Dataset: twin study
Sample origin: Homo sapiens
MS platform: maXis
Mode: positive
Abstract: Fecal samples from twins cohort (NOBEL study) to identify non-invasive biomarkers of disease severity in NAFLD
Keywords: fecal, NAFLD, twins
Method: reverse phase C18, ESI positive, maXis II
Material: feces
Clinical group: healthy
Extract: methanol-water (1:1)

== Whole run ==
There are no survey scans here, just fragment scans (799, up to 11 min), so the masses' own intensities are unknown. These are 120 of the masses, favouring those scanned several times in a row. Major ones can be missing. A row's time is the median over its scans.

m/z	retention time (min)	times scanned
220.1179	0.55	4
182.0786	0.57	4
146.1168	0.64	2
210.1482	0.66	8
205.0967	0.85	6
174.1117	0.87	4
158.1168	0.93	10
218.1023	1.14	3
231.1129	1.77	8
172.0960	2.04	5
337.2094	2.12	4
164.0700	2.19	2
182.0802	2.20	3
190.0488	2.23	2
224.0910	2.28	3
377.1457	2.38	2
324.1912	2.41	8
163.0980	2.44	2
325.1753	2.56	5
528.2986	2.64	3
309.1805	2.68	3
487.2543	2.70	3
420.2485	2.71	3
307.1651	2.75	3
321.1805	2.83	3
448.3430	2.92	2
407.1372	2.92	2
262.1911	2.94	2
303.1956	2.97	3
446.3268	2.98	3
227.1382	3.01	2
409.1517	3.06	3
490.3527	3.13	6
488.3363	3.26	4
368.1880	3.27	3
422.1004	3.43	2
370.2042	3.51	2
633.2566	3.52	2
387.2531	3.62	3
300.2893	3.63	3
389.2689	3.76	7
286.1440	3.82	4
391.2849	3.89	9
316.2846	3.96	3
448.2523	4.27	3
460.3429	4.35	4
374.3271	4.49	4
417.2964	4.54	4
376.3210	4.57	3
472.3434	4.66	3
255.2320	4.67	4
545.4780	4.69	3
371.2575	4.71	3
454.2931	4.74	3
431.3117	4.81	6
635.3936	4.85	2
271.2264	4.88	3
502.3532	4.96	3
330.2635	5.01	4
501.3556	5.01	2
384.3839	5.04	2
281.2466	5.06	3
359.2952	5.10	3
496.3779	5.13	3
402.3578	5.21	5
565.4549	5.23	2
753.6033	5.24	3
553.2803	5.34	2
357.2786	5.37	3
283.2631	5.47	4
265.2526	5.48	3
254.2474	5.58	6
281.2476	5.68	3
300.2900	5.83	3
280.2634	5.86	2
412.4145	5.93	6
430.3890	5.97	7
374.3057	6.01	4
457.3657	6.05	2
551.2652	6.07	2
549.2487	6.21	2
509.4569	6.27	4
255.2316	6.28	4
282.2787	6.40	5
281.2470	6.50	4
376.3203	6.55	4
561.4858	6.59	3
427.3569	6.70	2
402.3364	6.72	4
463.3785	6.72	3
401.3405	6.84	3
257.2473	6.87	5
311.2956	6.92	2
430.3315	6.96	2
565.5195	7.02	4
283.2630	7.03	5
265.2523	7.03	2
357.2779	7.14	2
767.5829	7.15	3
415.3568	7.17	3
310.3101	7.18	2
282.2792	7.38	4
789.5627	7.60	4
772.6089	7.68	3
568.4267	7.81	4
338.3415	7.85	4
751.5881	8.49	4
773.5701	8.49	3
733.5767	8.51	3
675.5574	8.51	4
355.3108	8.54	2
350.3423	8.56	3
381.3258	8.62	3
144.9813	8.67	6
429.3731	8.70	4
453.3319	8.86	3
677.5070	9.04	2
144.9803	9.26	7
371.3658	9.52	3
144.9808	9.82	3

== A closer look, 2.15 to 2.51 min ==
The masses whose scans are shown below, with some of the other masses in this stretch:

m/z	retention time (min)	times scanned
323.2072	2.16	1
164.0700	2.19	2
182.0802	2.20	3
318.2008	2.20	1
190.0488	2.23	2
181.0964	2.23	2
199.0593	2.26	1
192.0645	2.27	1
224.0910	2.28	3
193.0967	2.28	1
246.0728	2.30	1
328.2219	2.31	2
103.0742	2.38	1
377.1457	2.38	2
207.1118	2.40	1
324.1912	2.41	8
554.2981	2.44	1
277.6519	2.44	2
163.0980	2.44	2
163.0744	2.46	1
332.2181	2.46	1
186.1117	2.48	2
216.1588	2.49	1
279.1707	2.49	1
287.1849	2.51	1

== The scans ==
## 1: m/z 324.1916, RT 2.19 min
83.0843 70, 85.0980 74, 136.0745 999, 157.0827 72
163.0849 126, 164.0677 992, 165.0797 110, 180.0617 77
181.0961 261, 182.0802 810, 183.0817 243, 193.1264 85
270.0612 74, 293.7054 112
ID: Tentative composition C16H26N3O4+.
Peak assignments:
m/z 83.0843 C6H11+
m/z 136.0745 C8H10NO+
m/z 163.0849 C9H11N2O+
m/z 181.0961 C9H13N2O2+
m/z 182.0802 C9H12NO3+

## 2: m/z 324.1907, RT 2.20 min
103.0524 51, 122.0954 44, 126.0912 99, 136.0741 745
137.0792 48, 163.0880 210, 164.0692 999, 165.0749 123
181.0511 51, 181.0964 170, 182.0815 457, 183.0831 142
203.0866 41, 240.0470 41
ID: C16H26N3O4+; most likely C16H25N3O4 as [M+H]+. No structure assigned. This scan alone may not settle the call.
Chance of each structure for C16H25N3O4 [M+H]+:
8% CN(C)c1ccc(C(=O)NCCCCCCC(=O)NO)cc1O (in silico)
3% CN(C)c1ccc(C(=O)NCCCCCCC(=O)NO)c(O)c1 (in silico)
89% none of these
Peak assignments:
m/z 122.0954 C8H12N+
m/z 126.0912 C7H12NO+
m/z 136.0741 C8H10NO+
m/z 164.0692 C9H10NO2+
m/z 181.0964 C9H13N2O2+

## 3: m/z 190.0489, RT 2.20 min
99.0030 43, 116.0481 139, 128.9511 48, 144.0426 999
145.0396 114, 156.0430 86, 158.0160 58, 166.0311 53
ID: The ion is C10H8NO3+. This scan alone may not settle the call.

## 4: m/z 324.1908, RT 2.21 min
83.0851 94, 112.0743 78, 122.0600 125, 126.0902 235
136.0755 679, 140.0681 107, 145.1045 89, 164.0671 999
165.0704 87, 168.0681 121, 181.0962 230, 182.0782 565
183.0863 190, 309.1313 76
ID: Tentative composition C16H26N3O4+.

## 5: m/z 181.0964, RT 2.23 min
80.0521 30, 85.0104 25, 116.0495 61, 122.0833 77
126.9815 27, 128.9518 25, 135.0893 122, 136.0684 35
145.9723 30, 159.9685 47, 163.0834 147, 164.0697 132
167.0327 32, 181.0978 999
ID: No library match. No formula scored well. Losses from the precursor: NH3 to 164.0697.

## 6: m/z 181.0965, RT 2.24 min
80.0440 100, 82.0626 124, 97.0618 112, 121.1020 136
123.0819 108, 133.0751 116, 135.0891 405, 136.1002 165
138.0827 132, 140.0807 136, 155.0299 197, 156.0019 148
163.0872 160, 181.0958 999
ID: The ion is C9H13N2O2+. This scan alone may not settle the call.

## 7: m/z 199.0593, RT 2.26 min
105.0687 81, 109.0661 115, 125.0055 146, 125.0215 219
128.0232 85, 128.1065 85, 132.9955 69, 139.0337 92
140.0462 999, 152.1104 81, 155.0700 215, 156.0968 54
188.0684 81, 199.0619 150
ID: [M+H]+ of C9H10O5; a weak lead is Syringic acid, COc1cc(C(=O)O)cc(OC)c1O or something close to it. Class: Benzene and substituted derivatives.
Chance of each structure for C9H10O5 [M+H]+:
33% Syringic acid, COc1cc(C(=O)O)cc(OC)c1O
10% 3-Hydroxy-4,5-dimethoxybenzoic acid, COc1cc(C(=O)O)cc(O)c1OC
57% none of these
Peak assignments:
m/z 140.0462 C7H8O3+•
m/z 155.0700 C8H11O3+ (loss of CO2)

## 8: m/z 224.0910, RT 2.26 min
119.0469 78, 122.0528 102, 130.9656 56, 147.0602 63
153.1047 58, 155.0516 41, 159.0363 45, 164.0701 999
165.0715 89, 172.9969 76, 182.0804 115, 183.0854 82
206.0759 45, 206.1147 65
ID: C11H14NO4+; most likely C11H13NO4 as [M+H]+. No structure assigned. This scan alone may not settle the call.
Peak assignments:
m/z 164.0701 C9H10NO2+ (loss of C2H4O2)
m/z 182.0804 C9H12NO3+ (loss of C2H2O)

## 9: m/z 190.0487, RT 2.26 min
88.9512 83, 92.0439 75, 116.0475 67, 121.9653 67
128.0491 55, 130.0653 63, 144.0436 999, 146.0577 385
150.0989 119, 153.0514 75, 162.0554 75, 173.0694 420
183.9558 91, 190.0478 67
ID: C10H8NO3+; most likely C10H7NO3 as [M+H]+. No structure assigned. This scan alone may not settle the call.
Chance of each structure for C10H7NO3 [M+H]+:
8% 2-(1H-indol-2-yl)-2-oxoacetic acid, O=C(O)C(=O)c1cc2ccccc2[nH]1
5% Kynurenic acid, O=C(O)c1cc(=O)c2ccccc2[nH]1
3% 3-Indoleglyoxylic acid, O=C(O)C(=O)c1c[nH]c2ccccc12
84% none of these
Peak assignments:
m/z 128.0491 C9H6N+ (loss of CH2O3)
m/z 144.0436 C9H6NO+ (loss of CH2O2)
m/z 190.0478 C10H8NO3+ (precursor)

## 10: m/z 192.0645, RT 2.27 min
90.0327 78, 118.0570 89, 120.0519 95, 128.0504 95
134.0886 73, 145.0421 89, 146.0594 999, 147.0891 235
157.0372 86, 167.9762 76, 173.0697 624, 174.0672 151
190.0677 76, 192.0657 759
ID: The ion is C10H10NO3+. This scan alone may not settle the call.

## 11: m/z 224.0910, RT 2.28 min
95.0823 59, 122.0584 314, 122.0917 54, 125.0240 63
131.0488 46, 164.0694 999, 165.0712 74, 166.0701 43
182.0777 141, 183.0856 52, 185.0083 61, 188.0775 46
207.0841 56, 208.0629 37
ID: C11H14NO4+; most likely C11H13NO4 as [M+H]+. No structure assigned. This scan alone may not settle the call.
Peak assignments:
m/z 131.0488 C9H7O+ (loss of C2H7NO3)
m/z 164.0694 C9H10NO2+ (loss of C2H4O2)

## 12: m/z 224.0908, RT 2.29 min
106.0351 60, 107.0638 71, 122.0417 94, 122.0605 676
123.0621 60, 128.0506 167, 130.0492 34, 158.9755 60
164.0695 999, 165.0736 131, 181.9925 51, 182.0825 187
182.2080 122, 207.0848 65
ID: The ion is C11H14NO4+. This scan alone may not settle the call.

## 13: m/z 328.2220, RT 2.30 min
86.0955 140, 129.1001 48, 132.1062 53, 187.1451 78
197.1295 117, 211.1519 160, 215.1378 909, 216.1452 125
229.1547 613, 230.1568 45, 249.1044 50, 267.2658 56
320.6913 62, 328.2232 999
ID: C16H30N3O4+; most likely C16H29N3O4 as [M+H]+. No structure assigned. Class: Carboxylic acids and derivatives.
Chance of each structure for C16H29N3O4 [M+H]+:
14% Ile-Pro-Val, CCC(C)C(N)C(=O)N1CCCC1C(=O)NC(C(=O)O)C(C)C
13% CCC(C)C(NC(=O)C1CCCN1C(=O)C(N)C(C)C)C(=O)O
4% Diprotin B, CC(C)CC(NC(=O)C1CCCN1C(=O)C(N)C(C)C)C(=O)O
69% none of these
Peak assignments:
m/z 86.0955 C5H12N+
m/z 215.1378 C10H19N2O3+
m/z 328.2232 C16H30N3O4+ (precursor)

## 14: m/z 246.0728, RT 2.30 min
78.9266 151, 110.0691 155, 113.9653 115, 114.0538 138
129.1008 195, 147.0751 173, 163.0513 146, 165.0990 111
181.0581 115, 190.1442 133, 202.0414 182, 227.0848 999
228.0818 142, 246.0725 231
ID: Comes out with scan 8, and the two masses fit one molecule, C11H13NO4, as [M+H]+ there and [M+Na]+ here. That would make the ion C11H13NNaO4+.

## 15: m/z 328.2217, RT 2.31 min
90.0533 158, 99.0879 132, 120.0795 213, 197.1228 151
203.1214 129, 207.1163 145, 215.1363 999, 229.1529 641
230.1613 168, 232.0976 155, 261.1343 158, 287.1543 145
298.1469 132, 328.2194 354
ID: The ion is C16H30N3O4+. This scan alone may not settle the call. Much of the strong signal is not assigned to this ion.

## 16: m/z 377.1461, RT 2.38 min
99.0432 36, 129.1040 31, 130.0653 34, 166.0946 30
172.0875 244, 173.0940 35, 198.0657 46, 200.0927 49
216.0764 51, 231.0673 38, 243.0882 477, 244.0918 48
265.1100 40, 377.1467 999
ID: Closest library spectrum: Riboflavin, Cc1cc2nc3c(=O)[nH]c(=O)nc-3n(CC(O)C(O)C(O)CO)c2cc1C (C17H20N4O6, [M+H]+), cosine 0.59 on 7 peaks; too weak to name it. No formula scored well.

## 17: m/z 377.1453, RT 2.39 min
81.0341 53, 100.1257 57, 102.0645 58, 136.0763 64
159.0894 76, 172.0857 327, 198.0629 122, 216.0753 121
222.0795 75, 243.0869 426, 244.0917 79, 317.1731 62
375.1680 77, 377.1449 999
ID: Tentatively Riboflavin, Cc1cc2nc3c(=O)[nH]c(=O)nc-3n(CC(O)C(O)C(O)CO)c2cc1C (C17H20N4O6, [M+H]+). Class: Pteridines and derivatives.
Chance of each structure for C17H20N4O6 [M+H]+:
56% Riboflavin, Cc1cc2nc3c(=O)[nH]c(=O)nc-3n(CC(O)C(O)C(O)CO)c2cc1C
20% Cc1ccc2c(nc3c(=O)[nH]c(=O)nc-3n2CC(O)C(O)C(O)CO)c1C
24% none of these
Peak assignments:
m/z 81.0341 C5H5O+
m/z 172.0857 C10H10N3+
m/z 198.0629 C8H10N2O4+•
m/z 216.0753 C11H10N3O2+
m/z 243.0869 C12H11N4O2+
m/z 377.1449 C17H21N4O6+ (precursor)

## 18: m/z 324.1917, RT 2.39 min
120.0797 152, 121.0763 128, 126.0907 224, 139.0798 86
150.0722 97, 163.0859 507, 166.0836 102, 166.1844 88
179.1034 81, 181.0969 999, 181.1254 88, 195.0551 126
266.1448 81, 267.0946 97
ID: Tentative composition C16H26N3O4+.
Peak assignments:
m/z 120.0797 C8H10N+
m/z 121.0763 C7H9N2+
m/z 126.0907 C7H12NO+
m/z 163.0859 C9H11N2O+
m/z 181.0969 C9H13N2O2+

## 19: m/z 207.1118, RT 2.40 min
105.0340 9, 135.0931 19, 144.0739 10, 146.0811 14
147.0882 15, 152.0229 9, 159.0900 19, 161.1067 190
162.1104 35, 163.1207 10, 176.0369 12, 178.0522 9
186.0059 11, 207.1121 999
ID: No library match. Tentative formulas, best first: C11H15N2O2+ 0.56. If right, neutral C11H14N2O2, [M+H]+. If C11H15N2O2+: fragment formulas: 161.1067 C10H13N2+, 159.0900 C10H11N2+. Losses from the precursor: CH2O2 to 161.1067.

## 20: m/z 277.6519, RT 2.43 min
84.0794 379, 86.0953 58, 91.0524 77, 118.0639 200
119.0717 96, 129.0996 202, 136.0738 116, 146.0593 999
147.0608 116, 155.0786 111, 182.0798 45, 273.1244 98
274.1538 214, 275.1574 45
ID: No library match. No formula scored well.

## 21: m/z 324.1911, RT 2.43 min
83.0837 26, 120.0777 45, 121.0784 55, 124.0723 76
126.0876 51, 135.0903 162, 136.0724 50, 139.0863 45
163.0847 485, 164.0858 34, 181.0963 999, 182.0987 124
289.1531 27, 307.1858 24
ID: C16H26N3O4+; most likely C16H25N3O4 as [M+H]+. No structure assigned. This scan alone may not settle the call.
Peak assignments:
m/z 135.0903 C8H11N2+
m/z 139.0863 C7H11N2O+
m/z 181.0963 C9H13N2O2+

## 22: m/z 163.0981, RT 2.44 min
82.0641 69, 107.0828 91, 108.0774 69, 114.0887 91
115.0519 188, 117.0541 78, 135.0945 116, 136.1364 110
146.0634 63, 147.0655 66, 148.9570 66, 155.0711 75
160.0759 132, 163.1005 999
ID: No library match. No formula scored well. Small ions: 82.0641 C5H8N+.

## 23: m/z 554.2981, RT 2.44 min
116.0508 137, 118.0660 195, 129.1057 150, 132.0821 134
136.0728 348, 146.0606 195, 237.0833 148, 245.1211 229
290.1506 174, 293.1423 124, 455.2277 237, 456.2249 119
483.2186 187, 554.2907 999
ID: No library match. No formula scored well.

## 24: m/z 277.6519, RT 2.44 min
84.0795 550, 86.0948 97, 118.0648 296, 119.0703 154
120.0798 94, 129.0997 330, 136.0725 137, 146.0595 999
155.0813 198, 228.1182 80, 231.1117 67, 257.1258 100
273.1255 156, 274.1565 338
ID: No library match. No formula scored well.

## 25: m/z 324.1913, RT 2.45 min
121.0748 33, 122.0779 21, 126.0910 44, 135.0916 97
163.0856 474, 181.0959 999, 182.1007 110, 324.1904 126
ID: C16H26N3O4+; most likely C16H25N3O4 as [M+H]+. No structure assigned. This scan alone may not settle the call.
Peak assignments:
m/z 126.0910 C7H12NO+
m/z 135.0916 C8H11N2+
m/z 163.0856 C9H11N2O+
m/z 181.0959 C9H13N2O2+
m/z 324.1904 C16H26N3O4+ (precursor)

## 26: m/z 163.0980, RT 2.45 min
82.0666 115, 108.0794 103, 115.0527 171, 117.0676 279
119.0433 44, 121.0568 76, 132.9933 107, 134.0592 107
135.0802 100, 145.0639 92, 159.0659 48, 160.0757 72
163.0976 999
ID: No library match. No formula scored well. Small ions: 135.0802 C9H11O+.

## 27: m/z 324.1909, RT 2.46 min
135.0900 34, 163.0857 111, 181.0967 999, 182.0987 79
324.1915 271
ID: Tentative composition C16H26N3O4+. This scan alone may not settle the call.
Peak assignments:
m/z 163.0857 C9H11N2O+
m/z 181.0967 C9H13N2O2+
m/z 324.1915 C16H26N3O4+ (precursor)

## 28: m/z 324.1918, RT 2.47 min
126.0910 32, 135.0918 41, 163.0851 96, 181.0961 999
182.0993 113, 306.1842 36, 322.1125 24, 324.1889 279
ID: C16H26N3O4+; most likely C16H25N3O4 as [M+H]+. No structure assigned. This scan alone may not settle the call.
Peak assignments:
m/z 135.0918 C8H11N2+
m/z 163.0851 C9H11N2O+
m/z 181.0961 C9H13N2O2+
m/z 324.1889 C16H26N3O4+ (precursor)

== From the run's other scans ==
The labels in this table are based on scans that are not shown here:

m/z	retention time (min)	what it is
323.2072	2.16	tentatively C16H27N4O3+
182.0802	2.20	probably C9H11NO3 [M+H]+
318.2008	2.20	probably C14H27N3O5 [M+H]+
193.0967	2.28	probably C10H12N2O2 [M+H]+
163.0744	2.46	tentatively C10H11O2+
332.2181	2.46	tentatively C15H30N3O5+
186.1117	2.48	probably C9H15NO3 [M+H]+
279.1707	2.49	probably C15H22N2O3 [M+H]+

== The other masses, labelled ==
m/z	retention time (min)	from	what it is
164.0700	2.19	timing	probably [M+H-H2O]+ of the molecule that gives 182.0802 (C9H11NO3)
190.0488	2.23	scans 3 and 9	probably C10H7NO3 [M+H]+
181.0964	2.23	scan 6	probably C9H13N2O2+
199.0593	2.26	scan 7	tentatively Syringic acid or an isomer, C9H10O5 [M+H]+
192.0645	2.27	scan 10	probably C10H10NO3+
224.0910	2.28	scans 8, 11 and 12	probably C11H13NO4 [M+H]+
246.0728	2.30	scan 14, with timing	probably [M+Na]+ of the molecule that gives 224.0910 (C11H13NO4)
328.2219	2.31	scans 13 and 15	probably C16H29N3O4 [M+H]+
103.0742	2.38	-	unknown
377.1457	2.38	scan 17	tentatively Riboflavin, C17H20N4O6 [M+H]+
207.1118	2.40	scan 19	unknown
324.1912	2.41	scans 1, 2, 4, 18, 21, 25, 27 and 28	probably C16H25N3O4 [M+H]+
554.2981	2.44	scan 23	unknown
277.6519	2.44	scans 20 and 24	unknown
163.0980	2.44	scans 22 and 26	unknown
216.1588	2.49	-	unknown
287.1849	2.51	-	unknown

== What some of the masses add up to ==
- At 2.20 min, 2 masses probably come from one molecule, C9H11NO3: 182.0802 [M+H]+ and 164.0700 [M+H-H2O]+.
- At 2.28 min, 2 masses probably come from one molecule, C11H13NO4: 224.0910 [M+H]+ and 246.0728 [M+Na]+.